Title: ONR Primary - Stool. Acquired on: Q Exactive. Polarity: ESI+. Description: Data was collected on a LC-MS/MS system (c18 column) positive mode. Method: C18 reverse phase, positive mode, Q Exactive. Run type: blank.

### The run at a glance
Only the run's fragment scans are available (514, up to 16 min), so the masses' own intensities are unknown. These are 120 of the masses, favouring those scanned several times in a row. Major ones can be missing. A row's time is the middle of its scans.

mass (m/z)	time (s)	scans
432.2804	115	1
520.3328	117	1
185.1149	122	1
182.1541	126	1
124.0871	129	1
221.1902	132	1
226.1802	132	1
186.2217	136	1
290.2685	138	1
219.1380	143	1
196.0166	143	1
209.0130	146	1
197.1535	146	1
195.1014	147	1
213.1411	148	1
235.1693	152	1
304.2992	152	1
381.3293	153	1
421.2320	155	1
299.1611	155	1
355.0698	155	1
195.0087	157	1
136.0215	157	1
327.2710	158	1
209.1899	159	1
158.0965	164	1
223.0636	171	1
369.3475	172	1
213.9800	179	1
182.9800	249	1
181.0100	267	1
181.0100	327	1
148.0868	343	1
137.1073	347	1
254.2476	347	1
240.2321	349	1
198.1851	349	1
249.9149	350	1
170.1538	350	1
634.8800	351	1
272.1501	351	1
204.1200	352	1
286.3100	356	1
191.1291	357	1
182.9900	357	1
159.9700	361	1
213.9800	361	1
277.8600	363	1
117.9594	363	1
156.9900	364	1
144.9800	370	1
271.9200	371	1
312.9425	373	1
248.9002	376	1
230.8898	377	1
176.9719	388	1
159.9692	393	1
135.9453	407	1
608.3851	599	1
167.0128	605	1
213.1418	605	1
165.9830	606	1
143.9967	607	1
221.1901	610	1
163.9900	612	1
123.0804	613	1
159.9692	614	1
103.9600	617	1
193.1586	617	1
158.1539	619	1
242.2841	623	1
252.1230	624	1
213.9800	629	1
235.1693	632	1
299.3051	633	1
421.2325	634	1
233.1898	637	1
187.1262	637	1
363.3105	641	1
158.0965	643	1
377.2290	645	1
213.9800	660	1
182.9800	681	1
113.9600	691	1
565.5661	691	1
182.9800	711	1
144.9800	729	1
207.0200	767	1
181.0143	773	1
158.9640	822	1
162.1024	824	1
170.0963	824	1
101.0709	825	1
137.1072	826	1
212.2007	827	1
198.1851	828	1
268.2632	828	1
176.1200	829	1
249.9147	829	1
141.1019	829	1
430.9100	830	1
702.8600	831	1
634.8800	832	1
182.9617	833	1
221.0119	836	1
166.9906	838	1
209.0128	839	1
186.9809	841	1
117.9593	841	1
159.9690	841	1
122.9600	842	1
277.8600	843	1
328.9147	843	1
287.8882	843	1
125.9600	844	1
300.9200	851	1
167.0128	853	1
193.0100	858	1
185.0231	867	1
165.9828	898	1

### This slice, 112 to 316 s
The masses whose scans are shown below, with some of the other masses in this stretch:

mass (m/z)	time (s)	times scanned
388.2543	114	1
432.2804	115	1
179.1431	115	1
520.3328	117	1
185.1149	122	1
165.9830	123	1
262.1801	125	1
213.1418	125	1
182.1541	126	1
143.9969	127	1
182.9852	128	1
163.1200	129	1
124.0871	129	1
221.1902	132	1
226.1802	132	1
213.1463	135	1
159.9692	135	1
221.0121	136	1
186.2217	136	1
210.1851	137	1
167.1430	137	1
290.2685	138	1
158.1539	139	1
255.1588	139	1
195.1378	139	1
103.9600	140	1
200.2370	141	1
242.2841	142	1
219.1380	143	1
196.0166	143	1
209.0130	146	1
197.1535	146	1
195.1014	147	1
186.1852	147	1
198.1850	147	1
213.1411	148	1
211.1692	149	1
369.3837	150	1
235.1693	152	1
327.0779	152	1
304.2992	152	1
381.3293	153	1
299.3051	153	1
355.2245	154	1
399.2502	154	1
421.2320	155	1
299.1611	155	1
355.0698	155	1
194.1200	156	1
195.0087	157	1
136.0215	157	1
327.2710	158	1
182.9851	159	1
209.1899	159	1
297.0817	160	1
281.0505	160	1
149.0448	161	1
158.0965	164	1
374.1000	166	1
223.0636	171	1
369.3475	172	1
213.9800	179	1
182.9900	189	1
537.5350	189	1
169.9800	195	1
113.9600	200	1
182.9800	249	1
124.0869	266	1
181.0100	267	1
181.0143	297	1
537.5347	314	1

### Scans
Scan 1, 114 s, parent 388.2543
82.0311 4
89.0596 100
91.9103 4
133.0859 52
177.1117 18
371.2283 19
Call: [M+NH4]+ of C16H34O9: Octaethylene glycol, OCCOCCOCCOCCOCCOCCOCCOCCO, or an isomer much like it. Estimated probability 0.92. Class: Organooxygen compounds.
Peak assignments:
89.0596 = C4H9O2+
133.0859 = C6H13O3+
177.1117 = C8H17O4+
371.2283 = C16H35O9+ (loss of NH3)
Possible structures for C16H34O9 [M+NH4]+ (probability):
0.45 Octaethylene glycol, OCCOCCOCCOCCOCCOCCOCCOCCO
0.55 none of these

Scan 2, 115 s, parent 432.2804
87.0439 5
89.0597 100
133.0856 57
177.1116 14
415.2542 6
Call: [M+NH4]+ of C18H38O10: Nonaethylene glycol, OCCOCCOCCOCCOCCOCCOCCOCCOCCO, or an isomer much like it. Estimated probability 0.94.
Peak assignments:
87.0439 = C4H7O2+
89.0597 = C4H9O2+
133.0856 = C6H13O3+
177.1116 = C8H17O4+
415.2542 = C18H39O10+ (loss of NH3)
Possible structures for C18H38O10 [M+NH4]+ (probability):
0.49 Nonaethylene glycol, OCCOCCOCCOCCOCCOCCOCCOCCOCCO
0.51 none of these

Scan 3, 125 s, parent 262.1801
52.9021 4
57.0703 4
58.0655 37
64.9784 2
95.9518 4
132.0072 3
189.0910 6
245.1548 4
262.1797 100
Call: The ion is C16H24NO2+. Estimated probability 1.00.
Peak assignments:
57.0703 = C4H9+
58.0655 = C3H8N+
189.0910 = C12H13O2+ (loss of C4H11N)
262.1797 = precursor

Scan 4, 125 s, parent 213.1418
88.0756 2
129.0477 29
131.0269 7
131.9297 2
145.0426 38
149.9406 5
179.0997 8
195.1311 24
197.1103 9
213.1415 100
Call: Losses from the precursor: H2O to 195.1311.

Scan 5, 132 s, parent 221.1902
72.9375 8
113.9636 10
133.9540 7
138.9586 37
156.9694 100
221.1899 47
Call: Likely inorganic or metal-containing ion. Estimated probability 0.80.

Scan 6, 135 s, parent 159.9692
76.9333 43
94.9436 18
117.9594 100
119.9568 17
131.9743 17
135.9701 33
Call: Likely inorganic or metal-containing ion. Estimated probability 0.80.

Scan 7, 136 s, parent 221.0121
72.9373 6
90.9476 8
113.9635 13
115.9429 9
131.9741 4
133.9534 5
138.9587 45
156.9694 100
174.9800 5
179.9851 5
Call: Likely inorganic or metal-containing ion. Estimated probability 0.80.

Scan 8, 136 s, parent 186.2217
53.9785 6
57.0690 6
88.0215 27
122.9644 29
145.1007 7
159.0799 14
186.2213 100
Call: The ion is C12H28N+.

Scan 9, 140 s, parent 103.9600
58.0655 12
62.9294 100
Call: Likely inorganic or metal-containing ion. This scan alone may not settle the call. Estimated probability 0.78.

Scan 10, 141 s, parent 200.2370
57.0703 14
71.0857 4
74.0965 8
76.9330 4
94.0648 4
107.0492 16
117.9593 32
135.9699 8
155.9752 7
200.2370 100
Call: Tentative composition C13H30N+.

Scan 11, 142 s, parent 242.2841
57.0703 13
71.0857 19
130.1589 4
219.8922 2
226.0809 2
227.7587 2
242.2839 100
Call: The ion is C16H36N+. Estimated probability 1.00.
Peak assignments:
57.0703 = C4H9+
71.0857 = C5H11+
130.1589 = C8H20N+
242.2839 = precursor

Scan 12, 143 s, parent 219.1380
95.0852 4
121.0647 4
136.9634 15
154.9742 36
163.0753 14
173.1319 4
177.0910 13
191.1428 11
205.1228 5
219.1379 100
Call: The ion is C14H19O2+. This scan alone may not settle the call. Estimated probability 0.96.
Peak assignments:
95.0852 = C7H11+
121.0647 = C8H9O+ (loss of C6H10O)
163.0753 = C10H11O2+ (loss of C4H8)
173.1319 = C13H17+ (loss of CH2O2)
177.0910 = C11H13O2+ (loss of C3H6)
191.1428 = C13H19O+ (loss of CO)
205.1228 = C13H17O2+ (loss of CH2)
219.1379 = precursor

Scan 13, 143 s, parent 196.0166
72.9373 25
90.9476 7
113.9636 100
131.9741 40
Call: Likely inorganic or metal-containing ion. Estimated probability 0.80.

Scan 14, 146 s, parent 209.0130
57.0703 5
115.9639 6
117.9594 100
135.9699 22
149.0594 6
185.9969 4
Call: Likely inorganic or metal-containing ion. Estimated probability 0.80.

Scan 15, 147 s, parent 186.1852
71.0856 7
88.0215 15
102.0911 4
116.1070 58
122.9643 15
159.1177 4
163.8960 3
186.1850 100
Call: Likely formula C11H23NO ([M+H]+, ion C11H24NO+). Estimated probability 0.95.
Peak assignments:
71.0856 = C5H11+
102.0911 = C5H12NO+ (loss of C6H12)
116.1070 = C6H14NO+ (loss of C5H10)
186.1850 = precursor
Possible structures for C11H23NO [M+H]+ (probability):
0.12 CCC(C)CNC(=O)C(C)C(C)C (in silico)
0.08 N-[(2S)-2-methylbutyl]hexanamide, CCCCCC(=O)NCC(C)CC
0.08 3-methyl-N-(2-methylbutyl)pentanamide, CCC(C)CNC(=O)CC(C)CC
0.07 N-pentylhexanamide, CCCCCNC(=O)CCCCC
0.65 none of these

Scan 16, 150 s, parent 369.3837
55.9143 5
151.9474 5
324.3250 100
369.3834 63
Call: Likely formula C23H48N2O ([M+H]+, ion C23H49N2O+). Estimated probability 0.78.
Peak assignments:
324.3250 = C21H42NO+ (loss of C2H7N)
369.3834 = precursor

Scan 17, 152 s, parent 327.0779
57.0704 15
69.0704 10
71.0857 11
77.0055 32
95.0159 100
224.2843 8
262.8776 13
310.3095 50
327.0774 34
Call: No confident match or formula.

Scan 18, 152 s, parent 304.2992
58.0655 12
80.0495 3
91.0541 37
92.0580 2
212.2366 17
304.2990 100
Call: The ion is C21H38N+. Estimated probability 1.00.
Peak assignments:
58.0655 = C3H8N+
80.0495 = C5H6N+
91.0541 = C7H7+
212.2366 = C14H30N+ (loss of C7H8)
304.2990 = precursor

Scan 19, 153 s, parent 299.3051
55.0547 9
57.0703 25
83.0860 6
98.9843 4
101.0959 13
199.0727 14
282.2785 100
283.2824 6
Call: Tentative composition C18H39N2O+. Estimated probability 0.51.
Peak assignments:
55.0547 = C4H7+
57.0703 = C4H9+
83.0860 = C6H11+
101.0959 = C6H13O+
282.2785 = C18H36NO+ (loss of NH3)

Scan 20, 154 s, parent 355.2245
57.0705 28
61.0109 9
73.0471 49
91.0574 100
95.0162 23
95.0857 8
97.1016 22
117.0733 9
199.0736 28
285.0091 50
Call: Tentative composition C16H36O6P+. This scan alone may not settle the call. Some main peaks are unassigned, so the spectrum may be mixed.

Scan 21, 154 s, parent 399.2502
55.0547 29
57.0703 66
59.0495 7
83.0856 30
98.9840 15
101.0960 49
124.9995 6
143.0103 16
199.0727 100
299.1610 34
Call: Likely Tri(butoxyethyl)phosphate, CCCCOCCOP(=O)(OCCOCCCC)OCCOCCCC (C18H39O7P, [M+H]+). Estimated probability 0.78.
Peak assignments:
55.0547 = C4H7+
57.0703 = C4H9+ (*CCCC)
59.0495 = C3H7O+
83.0856 = C6H11+
98.9840 = H4O4P+
101.0960 = C6H13O+ (*CCOCCCC)
124.9995 = C2H6O4P+
143.0103 = C2H8O5P+
199.0727 = C6H16O5P+
299.1610 = C12H28O6P+ (*OP(=O)(OCCOCCCC)OCCOCCCC)
Possible structures for C18H39O7P [M+H]+ (probability):
0.78 Tri(butoxyethyl)phosphate, CCCCOCCOP(=O)(OCCOCCCC)OCCOCCCC
0.22 none of these

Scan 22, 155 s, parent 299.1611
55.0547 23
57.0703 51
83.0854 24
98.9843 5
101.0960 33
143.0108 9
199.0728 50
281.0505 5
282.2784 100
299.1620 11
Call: The ion is C12H28O6P+. Estimated probability 1.00.
Peak assignments:
55.0547 = C4H7+
57.0703 = C4H9+
83.0854 = C6H11+
98.9843 = H4O4P+
101.0960 = C6H13O+
143.0108 = C2H8O5P+
199.0728 = C6H16O5P+
299.1620 = precursor

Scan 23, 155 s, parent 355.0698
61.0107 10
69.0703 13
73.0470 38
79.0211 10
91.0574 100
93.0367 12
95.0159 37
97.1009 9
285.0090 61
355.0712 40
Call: Likely metal adduct ion. This scan alone may not settle the call. Estimated probability 0.95.

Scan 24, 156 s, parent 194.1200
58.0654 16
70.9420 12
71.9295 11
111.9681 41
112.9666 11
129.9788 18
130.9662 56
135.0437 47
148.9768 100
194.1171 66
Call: Likely formula C11H15NO2 ([M+H]+, ion C11H16NO2+). Some main peaks are unassigned, so the spectrum may be mixed.

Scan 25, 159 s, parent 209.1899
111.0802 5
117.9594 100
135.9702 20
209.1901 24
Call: Tentative composition C14H25O+. This scan alone may not settle the call. Some main peaks are unassigned, so the spectrum may be mixed.

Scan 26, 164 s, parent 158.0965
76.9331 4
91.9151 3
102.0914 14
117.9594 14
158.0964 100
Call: Likely inorganic or metal-containing ion. This scan alone may not settle the call. Estimated probability 0.78.

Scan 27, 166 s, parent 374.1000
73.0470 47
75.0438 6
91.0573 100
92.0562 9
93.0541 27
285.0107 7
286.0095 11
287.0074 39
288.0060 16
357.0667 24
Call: No confident match or formula.

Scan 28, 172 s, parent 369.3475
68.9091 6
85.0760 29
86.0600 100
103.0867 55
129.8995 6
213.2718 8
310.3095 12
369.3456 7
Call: Likely formula C22H44N2O2 ([M+H]+, ion C22H45N2O2+). Estimated probability 0.97.
Peak assignments:
85.0760 = C4H9N2+
86.0600 = C4H8NO+
103.0867 = C4H11N2O+
310.3095 = C20H40NO+ (loss of C2H5NO)
369.3456 = precursor
Possible structures for C22H44N2O2 [M+H]+ (probability):
0.17 CCCCCCCCCCCCCCCCCC(=O)NCCNC(C)=O (in silico)
0.83 none of these

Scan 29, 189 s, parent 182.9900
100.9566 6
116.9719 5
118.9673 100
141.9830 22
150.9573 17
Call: Likely inorganic or metal-containing ion. Estimated probability 0.80.

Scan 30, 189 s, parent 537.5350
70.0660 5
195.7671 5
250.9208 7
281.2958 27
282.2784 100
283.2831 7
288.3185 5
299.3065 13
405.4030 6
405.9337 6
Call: [M+H]+ of C34H68N2O2; a weak lead is N-[2-(hexadecanoylamino)ethyl]hexadecanamide, CCCCCCCCCCCCCCCC(=O)NCCNC(=O)CCCCCCCCCCCCCCC or something close to it. Estimated probability 0.50.
Peak assignments:
70.0660 = C4H8N+
281.2958 = C18H37N2+
282.2784 = C18H36NO+
299.3065 = C18H39N2O+
Possible structures for C34H68N2O2 [M+H]+ (probability):
0.45 N-[2-(hexadecanoylamino)ethyl]hexadecanamide, CCCCCCCCCCCCCCCC(=O)NCCNC(=O)CCCCCCCCCCCCCCC
0.55 none of these

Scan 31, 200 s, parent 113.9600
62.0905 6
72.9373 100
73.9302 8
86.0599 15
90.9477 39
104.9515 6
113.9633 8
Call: Likely inorganic or metal-containing ion. Estimated probability 0.80.

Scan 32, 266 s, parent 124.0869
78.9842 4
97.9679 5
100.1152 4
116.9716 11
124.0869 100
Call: Tentative composition C6H10N3+.

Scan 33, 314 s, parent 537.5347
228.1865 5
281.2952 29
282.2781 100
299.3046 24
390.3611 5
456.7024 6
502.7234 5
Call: [M+H]+ of C34H68N2O2; a weak lead is N-[2-(hexadecanoylamino)ethyl]hexadecanamide, CCCCCCCCCCCCCCCC(=O)NCCNC(=O)CCCCCCCCCCCCCCC or something close to it. Estimated probability 0.51. Class: Fatty Acyls.
Peak assignments:
281.2952 = C18H37N2+
282.2781 = C18H36NO+
299.3046 = C18H39N2O+
Possible structures for C34H68N2O2 [M+H]+ (probability):
0.42 N-[2-(hexadecanoylamino)ethyl]hexadecanamide, CCCCCCCCCCCCCCCC(=O)NCCNC(=O)CCCCCCCCCCCCCCC
0.04 2-hexyl-N-[2-(2-hexyldecanoylamino)ethyl]decanamide, CCCCCCCCC(CCCCCC)C(=O)NCCNC(=O)C(CCCCCC)CCCCCCCC
0.54 none of these

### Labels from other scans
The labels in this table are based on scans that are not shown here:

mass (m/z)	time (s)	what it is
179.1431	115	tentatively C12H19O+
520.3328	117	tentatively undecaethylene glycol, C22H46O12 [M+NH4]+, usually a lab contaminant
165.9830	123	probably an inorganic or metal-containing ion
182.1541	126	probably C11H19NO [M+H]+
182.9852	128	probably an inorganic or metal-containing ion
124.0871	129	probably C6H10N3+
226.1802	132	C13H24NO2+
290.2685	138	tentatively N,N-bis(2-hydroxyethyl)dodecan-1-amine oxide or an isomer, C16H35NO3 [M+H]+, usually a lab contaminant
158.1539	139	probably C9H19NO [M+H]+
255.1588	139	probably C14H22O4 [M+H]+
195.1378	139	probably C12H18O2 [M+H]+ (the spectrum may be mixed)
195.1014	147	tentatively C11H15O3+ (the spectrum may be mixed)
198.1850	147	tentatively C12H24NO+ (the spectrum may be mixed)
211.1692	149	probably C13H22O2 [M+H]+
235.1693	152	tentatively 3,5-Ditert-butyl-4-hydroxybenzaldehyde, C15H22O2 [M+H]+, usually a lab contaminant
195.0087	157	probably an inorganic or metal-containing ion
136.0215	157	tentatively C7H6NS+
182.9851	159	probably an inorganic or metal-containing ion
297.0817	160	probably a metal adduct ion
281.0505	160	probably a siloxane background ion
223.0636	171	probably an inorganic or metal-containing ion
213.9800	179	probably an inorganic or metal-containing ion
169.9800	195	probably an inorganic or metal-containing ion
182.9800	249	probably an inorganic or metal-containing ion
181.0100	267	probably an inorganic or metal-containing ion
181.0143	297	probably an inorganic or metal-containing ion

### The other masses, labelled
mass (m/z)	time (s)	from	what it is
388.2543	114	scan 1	Octaethylene glycol or an isomer, C16H34O9 [M+NH4]+, usually a lab contaminant
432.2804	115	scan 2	Nonaethylene glycol or an isomer, C18H38O10 [M+NH4]+, usually a lab contaminant
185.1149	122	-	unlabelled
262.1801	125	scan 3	C16H24NO2+
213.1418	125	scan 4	unlabelled
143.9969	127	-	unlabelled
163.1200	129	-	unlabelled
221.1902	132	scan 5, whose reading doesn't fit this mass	unlabelled
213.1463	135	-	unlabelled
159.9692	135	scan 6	probably an inorganic or metal-containing ion
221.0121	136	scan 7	probably an inorganic or metal-containing ion
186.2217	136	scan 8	probably C12H28N+
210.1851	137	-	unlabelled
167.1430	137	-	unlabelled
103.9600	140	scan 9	probably an inorganic or metal-containing ion
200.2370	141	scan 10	tentatively C13H30N+
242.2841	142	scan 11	C16H36N+
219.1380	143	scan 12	probably C14H19O2+
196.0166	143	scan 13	probably an inorganic or metal-containing ion
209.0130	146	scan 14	probably an inorganic or metal-containing ion
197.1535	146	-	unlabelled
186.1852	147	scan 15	probably C11H23NO [M+H]+
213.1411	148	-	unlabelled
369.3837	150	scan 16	probably C23H48N2O [M+H]+
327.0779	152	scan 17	unlabelled
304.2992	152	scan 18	C21H38N+
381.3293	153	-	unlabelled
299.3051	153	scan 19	tentatively C18H39N2O+
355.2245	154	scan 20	tentatively C16H36O6P+ (the spectrum may be mixed)
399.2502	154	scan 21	likely Tri(butoxyethyl)phosphate, C18H39O7P [M+H]+, usually a lab contaminant
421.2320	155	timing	probably [M+Na]+ of the molecule that gives 399.2502 (likely Tri(butoxyethyl)phosphate), usually a lab contaminant
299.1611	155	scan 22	C12H28O6P+
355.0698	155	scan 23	probably a metal adduct ion
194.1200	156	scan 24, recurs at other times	probably C11H15NO2 [M+H]+ (the spectrum may be mixed) (perhaps background, or a peak's tail)
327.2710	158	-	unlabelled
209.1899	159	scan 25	tentatively C14H25O+ (the spectrum may be mixed)
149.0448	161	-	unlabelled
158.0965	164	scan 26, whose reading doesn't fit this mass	unlabelled
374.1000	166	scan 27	unlabelled
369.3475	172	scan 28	probably C22H44N2O2 [M+H]+
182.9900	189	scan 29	probably an inorganic or metal-containing ion
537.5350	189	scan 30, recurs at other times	tentatively N-[2-(hexadecanoylamino)ethyl]hexadecanamide or an isomer, C34H68N2O2 [M+H]+, usually a lab contaminant (perhaps background, or a peak's tail)
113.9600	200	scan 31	probably an inorganic or metal-containing ion
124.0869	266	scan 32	tentatively C6H10N3+
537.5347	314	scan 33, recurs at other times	tentatively N-[2-(hexadecanoylamino)ethyl]hexadecanamide or an isomer, C34H68N2O2 [M+H]+, usually a lab contaminant (perhaps background, or a peak's tail)

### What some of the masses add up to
- At 154 s, 2 masses probably come from one molecule, likely Tri(butoxyethyl)phosphate (C18H39O7P), usually a lab contaminant: 399.2502 [M+H]+ and 421.2320 [M+Na]+.